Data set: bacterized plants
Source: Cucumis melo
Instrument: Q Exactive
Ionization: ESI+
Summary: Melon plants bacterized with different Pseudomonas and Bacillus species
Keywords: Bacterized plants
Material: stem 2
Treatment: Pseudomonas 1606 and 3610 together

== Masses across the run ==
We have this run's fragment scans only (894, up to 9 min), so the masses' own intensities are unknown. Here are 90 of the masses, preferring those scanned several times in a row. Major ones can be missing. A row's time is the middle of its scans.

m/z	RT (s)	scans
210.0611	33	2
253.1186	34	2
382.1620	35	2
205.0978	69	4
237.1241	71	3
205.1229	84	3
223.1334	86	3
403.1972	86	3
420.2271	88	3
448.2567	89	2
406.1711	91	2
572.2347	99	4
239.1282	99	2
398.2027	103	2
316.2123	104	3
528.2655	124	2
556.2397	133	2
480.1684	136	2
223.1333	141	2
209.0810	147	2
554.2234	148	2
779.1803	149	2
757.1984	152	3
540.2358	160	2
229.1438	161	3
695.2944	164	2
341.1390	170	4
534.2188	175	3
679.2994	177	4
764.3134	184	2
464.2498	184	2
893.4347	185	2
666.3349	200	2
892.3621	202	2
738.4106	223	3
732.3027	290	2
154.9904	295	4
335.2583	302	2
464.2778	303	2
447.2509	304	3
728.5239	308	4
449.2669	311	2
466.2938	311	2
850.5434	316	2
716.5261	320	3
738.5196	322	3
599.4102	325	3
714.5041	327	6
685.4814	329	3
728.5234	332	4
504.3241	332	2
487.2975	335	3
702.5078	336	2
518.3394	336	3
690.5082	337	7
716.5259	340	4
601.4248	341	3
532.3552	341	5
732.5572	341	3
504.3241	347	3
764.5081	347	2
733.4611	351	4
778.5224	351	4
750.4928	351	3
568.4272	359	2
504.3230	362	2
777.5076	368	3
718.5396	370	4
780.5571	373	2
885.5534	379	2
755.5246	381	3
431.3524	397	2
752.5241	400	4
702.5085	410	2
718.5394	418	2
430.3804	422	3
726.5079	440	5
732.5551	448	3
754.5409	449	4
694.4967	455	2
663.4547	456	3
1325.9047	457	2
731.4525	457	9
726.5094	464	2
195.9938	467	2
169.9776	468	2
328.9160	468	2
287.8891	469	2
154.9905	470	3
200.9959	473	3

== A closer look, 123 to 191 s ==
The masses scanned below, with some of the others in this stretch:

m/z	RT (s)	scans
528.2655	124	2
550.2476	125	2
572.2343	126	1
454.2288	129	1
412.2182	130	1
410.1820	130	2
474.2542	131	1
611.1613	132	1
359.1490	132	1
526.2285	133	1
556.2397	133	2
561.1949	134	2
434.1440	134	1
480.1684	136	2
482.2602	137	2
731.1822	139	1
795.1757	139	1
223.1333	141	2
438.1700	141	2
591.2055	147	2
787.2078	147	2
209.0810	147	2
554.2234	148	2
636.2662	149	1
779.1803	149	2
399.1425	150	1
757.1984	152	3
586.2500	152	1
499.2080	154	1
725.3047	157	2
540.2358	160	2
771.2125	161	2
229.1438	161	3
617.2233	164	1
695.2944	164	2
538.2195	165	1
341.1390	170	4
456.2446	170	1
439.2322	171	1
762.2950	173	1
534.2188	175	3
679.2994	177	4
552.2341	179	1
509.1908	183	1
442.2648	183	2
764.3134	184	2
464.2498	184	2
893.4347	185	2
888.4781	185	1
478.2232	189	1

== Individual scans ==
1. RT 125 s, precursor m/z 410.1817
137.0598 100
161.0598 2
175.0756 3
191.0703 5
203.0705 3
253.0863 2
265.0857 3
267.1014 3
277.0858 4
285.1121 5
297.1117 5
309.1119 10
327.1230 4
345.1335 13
Ion C20H28NO8+, likely [M+NH4]+ of C20H24O8; structure open.
Fragment ions:
- 137.0598 C8H9O2+
- 191.0703 C11H11O3+
- 285.1121 C17H17O4+
- 297.1117 C18H17O4+
- 309.1119 C19H17O4+
- 345.1335 C19H21O6+
Possible structures for C20H24O8 [M+NH4]+ (probability):
- Massoniresinol, COc1cc(CC2(O)COC(c3ccc(O)c(OC)c3)C2(O)CO)ccc1O, p=0.09
- COc1cc(C2Oc3c(OC)cc(C(O)C(O)CO)cc3C2CO)ccc1O, p=0.06
- none of these, p=0.85

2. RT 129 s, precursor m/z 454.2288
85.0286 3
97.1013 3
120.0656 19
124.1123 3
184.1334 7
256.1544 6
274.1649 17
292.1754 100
The ion is C19H36NO11+.
Fragment ions:
- 120.0656 C4H10NO3+
- 184.1334 C10H18NO2+
- 256.1544 C13H22NO4+
- 274.1649 C13H24NO5+
- 292.1754 C13H26NO6+

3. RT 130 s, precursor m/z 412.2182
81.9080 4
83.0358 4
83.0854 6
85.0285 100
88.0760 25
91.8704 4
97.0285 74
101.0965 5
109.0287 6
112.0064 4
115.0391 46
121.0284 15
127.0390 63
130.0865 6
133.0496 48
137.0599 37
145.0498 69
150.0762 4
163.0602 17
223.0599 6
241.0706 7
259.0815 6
The ion is C17H34NO10+.
Fragment ions:
- 83.0854 C6H11+
- 85.0285 C4H5O2+
- 97.0285 C5H5O2+
- 101.0965 C6H13O+
- 109.0287 C6H5O2+
- 115.0391 C5H7O3+
- 121.0284 C7H5O2+
- 127.0390 C6H7O3+
- 133.0496 C5H9O4+
- 137.0599 C8H9O2+
- 145.0498 C6H9O4+
- 150.0762 C5H12NO4+
- 163.0602 C6H11O5+
- 223.0599 C11H11O5+

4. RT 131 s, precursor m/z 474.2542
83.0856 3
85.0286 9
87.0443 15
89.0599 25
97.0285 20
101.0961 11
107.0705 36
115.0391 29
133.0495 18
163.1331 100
Ion C19H40NO12+, likely [M+NH4]+ of C19H36O12; structure open.
Fragment ions:
- 85.0286 C4H5O2+
- 87.0443 C4H7O2+
- 89.0599 C4H9O2+
- 97.0285 C5H5O2+
- 101.0961 C6H13O+
- 107.0705 C4H11O3+
- 115.0391 C5H7O3+
- 133.0495 C5H9O4+
- 163.1331 C8H19O3+

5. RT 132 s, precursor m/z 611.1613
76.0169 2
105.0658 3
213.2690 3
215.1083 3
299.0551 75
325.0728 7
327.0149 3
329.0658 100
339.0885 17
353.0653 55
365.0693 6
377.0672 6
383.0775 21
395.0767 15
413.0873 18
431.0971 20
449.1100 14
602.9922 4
The ion is C27H31O16+.
Fragment ions:
- 299.0551 C16H11O6+
- 329.0658 C17H13O7+
- 353.0653 C19H13O7+
- 383.0775 C20H15O8+
- 413.0873 C21H17O9+
- 431.0971 C21H19O10+

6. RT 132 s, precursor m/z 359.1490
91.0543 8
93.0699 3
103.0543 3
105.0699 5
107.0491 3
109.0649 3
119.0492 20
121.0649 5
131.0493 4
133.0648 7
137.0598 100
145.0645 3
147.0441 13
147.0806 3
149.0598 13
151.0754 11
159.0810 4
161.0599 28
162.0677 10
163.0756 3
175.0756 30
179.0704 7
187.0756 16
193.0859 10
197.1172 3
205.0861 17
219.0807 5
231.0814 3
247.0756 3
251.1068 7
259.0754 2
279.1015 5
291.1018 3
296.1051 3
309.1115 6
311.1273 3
Tentatively COc1cc(C(O)C(CO)Oc2ccc(C=CCO)cc2OC)ccc1O (C20H24O7, [M+H-H2O]+).
Fragment ions:
- 91.0543 C7H7+
- 105.0699 C8H9+
- 119.0492 C8H7O+
- 121.0649 C8H9O+
- 131.0493 C9H7O+
- 133.0648 C9H9O+
- 137.0598 C8H9O2+
- 147.0441 C9H7O2+
- 149.0598 C9H9O2+
- 151.0754 C9H11O2+
- 161.0599 C10H9O2+
- 162.0677 C10H10O2+•
- 175.0756 C11H11O2+
- 179.0704 C10H11O3+
- 187.0756 C12H11O2+
- 193.0859 C11H13O3+
- 205.0861 C12H13O3+
- 251.1068 C17H15O2+
- 279.1015 C18H15O3+
- 309.1115 C19H17O4+
Possible structures for C20H24O7 [M+H-H2O]+ (probability):
- COc1cc(C(O)C(CO)Oc2ccc(C=CCO)cc2OC)ccc1O, p=0.59
- none of these, p=0.41

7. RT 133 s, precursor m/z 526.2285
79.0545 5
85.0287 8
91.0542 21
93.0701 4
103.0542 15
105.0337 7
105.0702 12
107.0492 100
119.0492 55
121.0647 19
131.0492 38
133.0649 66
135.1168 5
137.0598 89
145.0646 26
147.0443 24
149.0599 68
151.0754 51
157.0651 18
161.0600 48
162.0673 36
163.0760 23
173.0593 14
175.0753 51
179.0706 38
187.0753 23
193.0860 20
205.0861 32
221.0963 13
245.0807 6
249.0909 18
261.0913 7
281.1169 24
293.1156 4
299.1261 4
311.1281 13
Ion C25H36NO11+, likely [M+NH4]+ of C25H32O11; structure open.
Fragment ions:
- 79.0545 C6H7+
- 85.0287 C4H5O2+
- 91.0542 C7H7+
- 93.0701 C7H9+
- 103.0542 C8H7+
- 105.0337 C7H5O+
- 105.0702 C8H9+
- 107.0492 C7H7O+
- 119.0492 C8H7O+
- 121.0647 C8H9O+
- 131.0492 C9H7O+
- 133.0649 C9H9O+
- 135.1168 C10H15+
- 137.0598 C8H9O2+
- 145.0646 C10H9O+
- 147.0443 C9H7O2+
- 149.0599 C9H9O2+
- 151.0754 C9H11O2+
- 157.0651 C11H9O+
- 161.0600 C10H9O2+
- 162.0673 C10H10O2+•
- 163.0760 C10H11O2+
- 173.0593 C11H9O2+
- 175.0753 C11H11O2+
- 179.0706 C10H11O3+
- 187.0753 C12H11O2+
- 193.0860 C11H13O3+
- 205.0861 C12H13O3+
- 221.0963 C16H13O+
- 245.0807 C14H13O4+
- 249.0909 C17H13O2+
- 261.0913 C18H13O2+
- 281.1169 C18H17O3+

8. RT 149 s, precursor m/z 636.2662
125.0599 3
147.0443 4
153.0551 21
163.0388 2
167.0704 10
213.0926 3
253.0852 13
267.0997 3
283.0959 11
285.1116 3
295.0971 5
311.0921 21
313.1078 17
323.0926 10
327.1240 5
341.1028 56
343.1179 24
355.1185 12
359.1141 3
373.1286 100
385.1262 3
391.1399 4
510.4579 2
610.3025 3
[M+NH4]+ of C31H38O13; a weak lead is COc1cc(C(O)C(CO)Oc2c(OC)cc(C3Oc4c(OC)cc(C(O)C(O)CO)cc4C3CO)cc2OC)ccc1O or something close to it. A better scan would help confirm this.
Fragment ions:
- 153.0551 C8H9O3+
- 167.0704 C9H11O3+
- 253.0852 C16H13O3+
- 283.0959 C17H15O4+
- 295.0971 C18H15O4+
- 311.0921 C18H15O5+
- 313.1078 C18H17O5+
- 323.0926 C19H15O5+
- 327.1240 C19H19O5+
- 341.1028 C19H17O6+
- 343.1179 C19H19O6+
- 355.1185 C20H19O6+
- 373.1286 C20H21O7+
Possible structures for C31H38O13 [M+NH4]+ (probability):
- COc1cc(C(O)C(CO)Oc2c(OC)cc(C3Oc4c(OC)cc(C(O)C(O)CO)cc4C3CO)cc2OC)ccc1O, p=0.26
- none of these, p=0.74

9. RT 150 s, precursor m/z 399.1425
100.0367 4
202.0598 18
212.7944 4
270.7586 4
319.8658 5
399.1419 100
Ion formula probably C20H24NaO7+.
Fragment ions:
- 202.0598 C10H11NaO3+•
- 399.1419 precursor

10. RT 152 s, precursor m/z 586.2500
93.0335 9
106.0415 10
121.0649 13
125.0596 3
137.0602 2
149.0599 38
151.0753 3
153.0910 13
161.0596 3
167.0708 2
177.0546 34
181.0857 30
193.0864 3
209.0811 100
[M+NH4]+ of C27H36O13; a weak lead is Citrusin B, COc1cc(C(O)C(CO)Oc2c(OC)cc(C=CCO)cc2OC)ccc1OC1OC(CO)C(O)C(O)C1O or something close to it.
Fragment ions:
- 93.0335 C6H5O+
- 106.0415 C7H6O+•
- 121.0649 C8H9O+
- 149.0599 C9H9O2+
- 153.0910 C9H13O2+
- 177.0546 C10H9O3+
- 181.0857 C10H13O3+
- 209.0811 C11H13O4+
Possible structures for C27H36O13 [M+NH4]+ (probability):
- Citrusin B, COc1cc(C(O)C(CO)Oc2c(OC)cc(C=CCO)cc2OC)ccc1OC1OC(CO)C(O)C(O)C1O, p=0.30
- Guaiacylglycerol beta-sinapyl ether 7-O-glucoside, COc1cc(C(OC2OC(CO)C(O)C(O)C2O)C(CO)Oc2c(OC)cc(C=CCO)cc2OC)ccc1O, p=0.11
- COc1cc(C(O)C(CO)Oc2c(OC)cc(C=CCOC3OC(CO)C(O)C(O)C3O)cc2OC)ccc1O, p=0.03
- none of these, p=0.56

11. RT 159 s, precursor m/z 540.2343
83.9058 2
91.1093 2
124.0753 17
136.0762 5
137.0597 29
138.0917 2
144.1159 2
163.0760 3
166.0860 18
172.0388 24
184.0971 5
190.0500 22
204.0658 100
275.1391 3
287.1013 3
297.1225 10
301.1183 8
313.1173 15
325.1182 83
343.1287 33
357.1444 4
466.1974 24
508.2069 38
Ion formula probably C28H34N3O8+.
Fragment ions:
- 124.0753 C7H10NO+
- 136.0762 C8H10NO+
- 137.0597 C8H9O2+
- 166.0860 C9H12NO2+
- 172.0388 C10H6NO2+
- 184.0971 C9H14NO3+
- 190.0500 C10H8NO3+
- 204.0658 C11H10NO3+
- 301.1183 C16H17N2O4+
- 325.1182 C18H17N2O4+
- 343.1287 C18H19N2O5+
- 466.1974 C25H28N3O6+ (C3H6O2 lost)
- 508.2069 C27H30N3O7+ (CH4O lost)

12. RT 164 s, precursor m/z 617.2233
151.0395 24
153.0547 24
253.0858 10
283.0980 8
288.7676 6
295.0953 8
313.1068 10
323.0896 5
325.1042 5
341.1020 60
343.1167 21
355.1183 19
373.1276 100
Ion formula probably C31H37O13+.
Fragment ions:
- 151.0395 C8H7O3+
- 153.0547 C8H9O3+
- 253.0858 C16H13O3+
- 313.1068 C18H17O5+
- 341.1020 C19H17O6+
- 343.1167 C19H19O6+
- 355.1183 C20H19O6+
- 373.1276 C20H21O7+

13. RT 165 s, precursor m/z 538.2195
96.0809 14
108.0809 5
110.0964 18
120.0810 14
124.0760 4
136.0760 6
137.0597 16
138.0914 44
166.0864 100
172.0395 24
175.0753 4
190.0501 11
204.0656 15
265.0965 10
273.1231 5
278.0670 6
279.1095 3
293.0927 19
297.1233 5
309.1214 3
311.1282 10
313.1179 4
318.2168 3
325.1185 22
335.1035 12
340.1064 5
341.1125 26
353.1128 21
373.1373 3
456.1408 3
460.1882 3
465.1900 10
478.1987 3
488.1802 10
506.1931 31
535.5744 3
Ion C28H32N3O8+, likely [M+H]+ of C28H31N3O8; structure open.
Fragment ions:
- 96.0809 C6H10N+
- 108.0809 C7H10N+
- 110.0964 C7H12N+
- 120.0810 C8H10N+
- 124.0760 C7H10NO+
- 136.0760 C8H10NO+
- 137.0597 C8H9O2+
- 138.0914 C8H12NO+
- 166.0864 C9H12NO2+
- 172.0395 C10H6NO2+
- 190.0501 C10H8NO3+
- 204.0656 C11H10NO3+
- 265.0965 C16H13N2O2+
- 273.1231 C15H17N2O3+
- 278.0670 C13H12NO6+
- 293.0927 C17H13N2O3+
- 297.1233 C17H17N2O3+
- 311.1282 C19H19O4+
- 313.1179 C17H17N2O4+
- 325.1185 C18H17N2O4+
- 335.1035 C19H15N2O4+
- 341.1125 C18H17N2O5+
- 353.1128 C19H17N2O5+
- 506.1931 C27H28N3O7+ (CH4O lost)

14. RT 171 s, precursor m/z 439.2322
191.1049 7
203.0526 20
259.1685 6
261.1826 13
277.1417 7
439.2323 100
Ion formula probably C21H36NaO8+. A better scan would help confirm this.
Fragment ions:
- 191.1049 C10H16NaO2+
- 203.0526 C6H12NaO6+
- 261.1826 C15H26NaO2+
- 277.1417 C14H22NaO4+
- 439.2323 precursor

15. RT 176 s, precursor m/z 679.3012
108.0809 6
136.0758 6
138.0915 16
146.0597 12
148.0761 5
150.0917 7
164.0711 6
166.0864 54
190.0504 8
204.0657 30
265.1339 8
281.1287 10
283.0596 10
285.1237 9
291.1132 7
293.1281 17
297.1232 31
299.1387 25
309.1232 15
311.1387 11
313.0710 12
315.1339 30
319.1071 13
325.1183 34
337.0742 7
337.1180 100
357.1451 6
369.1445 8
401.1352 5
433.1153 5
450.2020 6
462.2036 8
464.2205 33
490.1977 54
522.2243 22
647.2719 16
Tentatively Hv-NCC-1, COC(=O)C1C(=O)c2c([nH]c(Cc3[nH]c(C=O)c(C)c3CCO)c2C)C1c1[nH]c(CC2NC(=O)C(C(O)CO)=C2C)c(C)c1CCC(=O)O (C35H42N4O10, [M+H]+). Likely class: Tetrapyrroles and derivatives.
Fragment ions:
- 108.0809 C7H10N+
- 136.0758 C8H10NO+
- 138.0915 C8H12NO+
- 146.0597 C9H8NO+
- 148.0761 C9H10NO+
- 150.0917 C9H12NO+
- 164.0711 C9H10NO2+
- 166.0864 C9H12NO2+
- 190.0504 C10H8NO3+
- 204.0657 C11H10NO3+
- 265.1339 C17H17N2O+
- 281.1287 C17H17N2O2+
- 283.0596 C16H11O5+
- 285.1237 C16H17N2O3+
- 291.1132 C18H15N2O2+
- 293.1281 C18H17N2O2+
- 297.1232 C17H17N2O3+
- 299.1387 C17H19N2O3+
- 309.1232 C18H17N2O3+
- 311.1387 C18H19N2O3+
- 313.0710 C17H13O6+
- 315.1339 C17H19N2O4+
- 319.1071 C19H15N2O3+
- 325.1183 C18H17N2O4+
- 337.1180 C19H17N2O4+
- 357.1451 C19H21N2O5+
- 369.1445 C20H21N2O5+
- 401.1352 C20H21N2O7+
- 433.1153 C22H17N4O6+
- 450.2020 C25H28N3O5+
- 462.2036 C26H28N3O5+
- 490.1977 C27H28N3O6+
- 522.2243 C28H32N3O7+
- 647.2719 C34H39N4O9+ (CH4O lost)
Possible structures for C35H42N4O10 [M+H]+ (probability):
- Hv-NCC-1, COC(=O)C1C(=O)c2c([nH]c(Cc3[nH]c(C=O)c(C)c3CCO)c2C)C1c1[nH]c(CC2NC(=O)C(C(O)CO)=C2C)c(C)c1CCC(=O)O, p=0.55
- none of these, p=0.45

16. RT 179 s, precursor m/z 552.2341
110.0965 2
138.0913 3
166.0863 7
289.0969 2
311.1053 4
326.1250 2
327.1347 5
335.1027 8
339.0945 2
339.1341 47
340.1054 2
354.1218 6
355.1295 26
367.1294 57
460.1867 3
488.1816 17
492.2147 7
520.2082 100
Ion C29H34N3O8+, likely [M+H]+ of C29H33N3O8; structure open.
Fragment ions:
- 166.0863 C9H12NO2+
- 327.1347 C18H19N2O4+
- 335.1027 C19H15N2O4+
- 339.1341 C19H19N2O4+
- 355.1295 C19H19N2O5+
- 367.1294 C20H19N2O5+
- 488.1816 C27H26N3O6+
- 520.2082 C28H30N3O7+ (CH4O lost)

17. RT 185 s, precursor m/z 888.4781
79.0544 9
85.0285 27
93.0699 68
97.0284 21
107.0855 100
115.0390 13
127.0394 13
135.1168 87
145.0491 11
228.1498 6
Small ions: 135.1168 C10H15+, 127.0394 C6H7O3+, 115.0390 C5H7O3+, 107.0855 C8H11+, 97.0284 C5H5O2+, 93.0699 C7H9+, 85.0285 C4H5O2+, 79.0544 C6H7+.

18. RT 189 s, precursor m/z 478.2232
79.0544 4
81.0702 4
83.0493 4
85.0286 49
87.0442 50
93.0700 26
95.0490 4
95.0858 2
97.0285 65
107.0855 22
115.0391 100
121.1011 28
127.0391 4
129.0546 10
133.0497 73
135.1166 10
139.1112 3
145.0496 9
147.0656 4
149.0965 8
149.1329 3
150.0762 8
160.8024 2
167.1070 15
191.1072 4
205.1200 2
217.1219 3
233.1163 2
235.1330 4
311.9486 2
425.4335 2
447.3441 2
Formula candidates: C28H32NO6+, score 0.82. If C28H32NO6+: fragment formulas: 167.1070 C10H15O2+, 150.0762 C5H12NO4+, 149.0965 C10H13O+, 147.0656 C6H11O4+, 145.0496 C6H9O4+, 135.1166 C10H15+, 133.0497 C5H9O4+, 129.0546 C6H9O3+, 121.1011 C9H13+, 115.0391 C5H7O3+, 107.0855 C8H11+, 97.0285 C5H5O2+, 93.0700 C7H9+, 87.0442 C4H7O2+, 85.0286 C4H5O2+.

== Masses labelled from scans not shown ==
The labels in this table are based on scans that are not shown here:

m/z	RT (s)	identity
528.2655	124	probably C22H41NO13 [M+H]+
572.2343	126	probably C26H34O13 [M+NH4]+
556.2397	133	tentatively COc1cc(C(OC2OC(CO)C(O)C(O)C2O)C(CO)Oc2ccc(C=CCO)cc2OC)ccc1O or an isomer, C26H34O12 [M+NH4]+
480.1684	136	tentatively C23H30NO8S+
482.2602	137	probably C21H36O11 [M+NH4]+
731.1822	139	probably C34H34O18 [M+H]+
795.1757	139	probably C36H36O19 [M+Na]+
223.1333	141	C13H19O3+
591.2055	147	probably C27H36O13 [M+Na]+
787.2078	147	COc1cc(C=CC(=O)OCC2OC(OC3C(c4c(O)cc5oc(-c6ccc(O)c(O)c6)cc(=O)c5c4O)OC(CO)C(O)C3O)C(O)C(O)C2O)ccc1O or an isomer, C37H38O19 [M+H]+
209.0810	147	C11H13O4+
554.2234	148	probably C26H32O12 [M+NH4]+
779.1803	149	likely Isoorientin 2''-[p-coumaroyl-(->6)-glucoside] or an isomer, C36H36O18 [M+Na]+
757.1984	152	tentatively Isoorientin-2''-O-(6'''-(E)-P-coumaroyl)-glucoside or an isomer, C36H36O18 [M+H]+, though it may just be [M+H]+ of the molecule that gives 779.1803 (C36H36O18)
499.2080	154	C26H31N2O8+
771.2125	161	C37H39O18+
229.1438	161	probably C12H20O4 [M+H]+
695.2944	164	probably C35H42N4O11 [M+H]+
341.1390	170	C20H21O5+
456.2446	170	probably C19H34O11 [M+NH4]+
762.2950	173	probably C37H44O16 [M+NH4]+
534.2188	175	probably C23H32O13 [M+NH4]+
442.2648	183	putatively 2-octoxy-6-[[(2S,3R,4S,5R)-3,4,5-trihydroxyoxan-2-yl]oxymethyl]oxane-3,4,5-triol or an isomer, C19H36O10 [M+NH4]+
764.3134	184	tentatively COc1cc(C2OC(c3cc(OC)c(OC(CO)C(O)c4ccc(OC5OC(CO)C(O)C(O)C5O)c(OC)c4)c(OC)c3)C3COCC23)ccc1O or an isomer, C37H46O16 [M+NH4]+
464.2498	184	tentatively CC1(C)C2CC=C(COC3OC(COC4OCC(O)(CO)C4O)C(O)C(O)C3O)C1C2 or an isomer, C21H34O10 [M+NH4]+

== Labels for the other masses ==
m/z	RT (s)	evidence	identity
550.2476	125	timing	probably [M+Na]+ of the molecule that gives 528.2655 (C22H41NO13)
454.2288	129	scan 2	C19H36NO11+
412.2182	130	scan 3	C17H34NO10+
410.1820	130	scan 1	probably C20H24O8 [M+NH4]+
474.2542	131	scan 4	probably C19H36O12 [M+NH4]+
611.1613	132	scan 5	C27H31O16+
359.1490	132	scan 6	tentatively COc1cc(C(O)C(CO)Oc2ccc(C=CCO)cc2OC)ccc1O, C20H24O7 [M+H-H2O]+
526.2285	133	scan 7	probably C25H32O11 [M+NH4]+
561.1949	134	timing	probably [M+Na]+ of the molecule that gives 556.2397 (C26H34O12)
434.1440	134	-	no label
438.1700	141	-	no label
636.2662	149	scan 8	tentatively COc1cc(C(O)C(CO)Oc2c(OC)cc(C3Oc4c(OC)cc(C(O)C(O)CO)cc4C3CO)cc2OC)ccc1O or an isomer, C31H38O13 [M+NH4]+
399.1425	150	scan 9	tentatively C20H24NaO7+
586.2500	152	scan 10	tentatively Citrusin B or an isomer, C27H36O13 [M+NH4]+
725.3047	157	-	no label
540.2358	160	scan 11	tentatively C28H34N3O8+
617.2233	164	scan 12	tentatively C31H37O13+
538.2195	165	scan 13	probably C28H31N3O8 [M+H]+
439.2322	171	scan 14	tentatively C21H36NaO8+
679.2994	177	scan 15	tentatively Hv-NCC-1, C35H42N4O10 [M+H]+
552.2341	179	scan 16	probably C29H33N3O8 [M+H]+
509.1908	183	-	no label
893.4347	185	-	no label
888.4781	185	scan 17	no label
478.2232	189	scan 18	no label

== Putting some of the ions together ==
- At 124 s, 2 masses probably come from one molecule, C22H41NO13: 528.2655 [M+H]+ and 550.2476 [M+Na]+.
- At 133 s, 2 masses probably come from one molecule, tentatively COc1cc(C(OC2OC(CO)C(O)C(O)C2O)C(CO)Oc2ccc(C=CCO)cc2OC)ccc1O or an isomer (C26H34O12): 556.2397 [M+NH4]+ and 561.1949 [M+Na]+.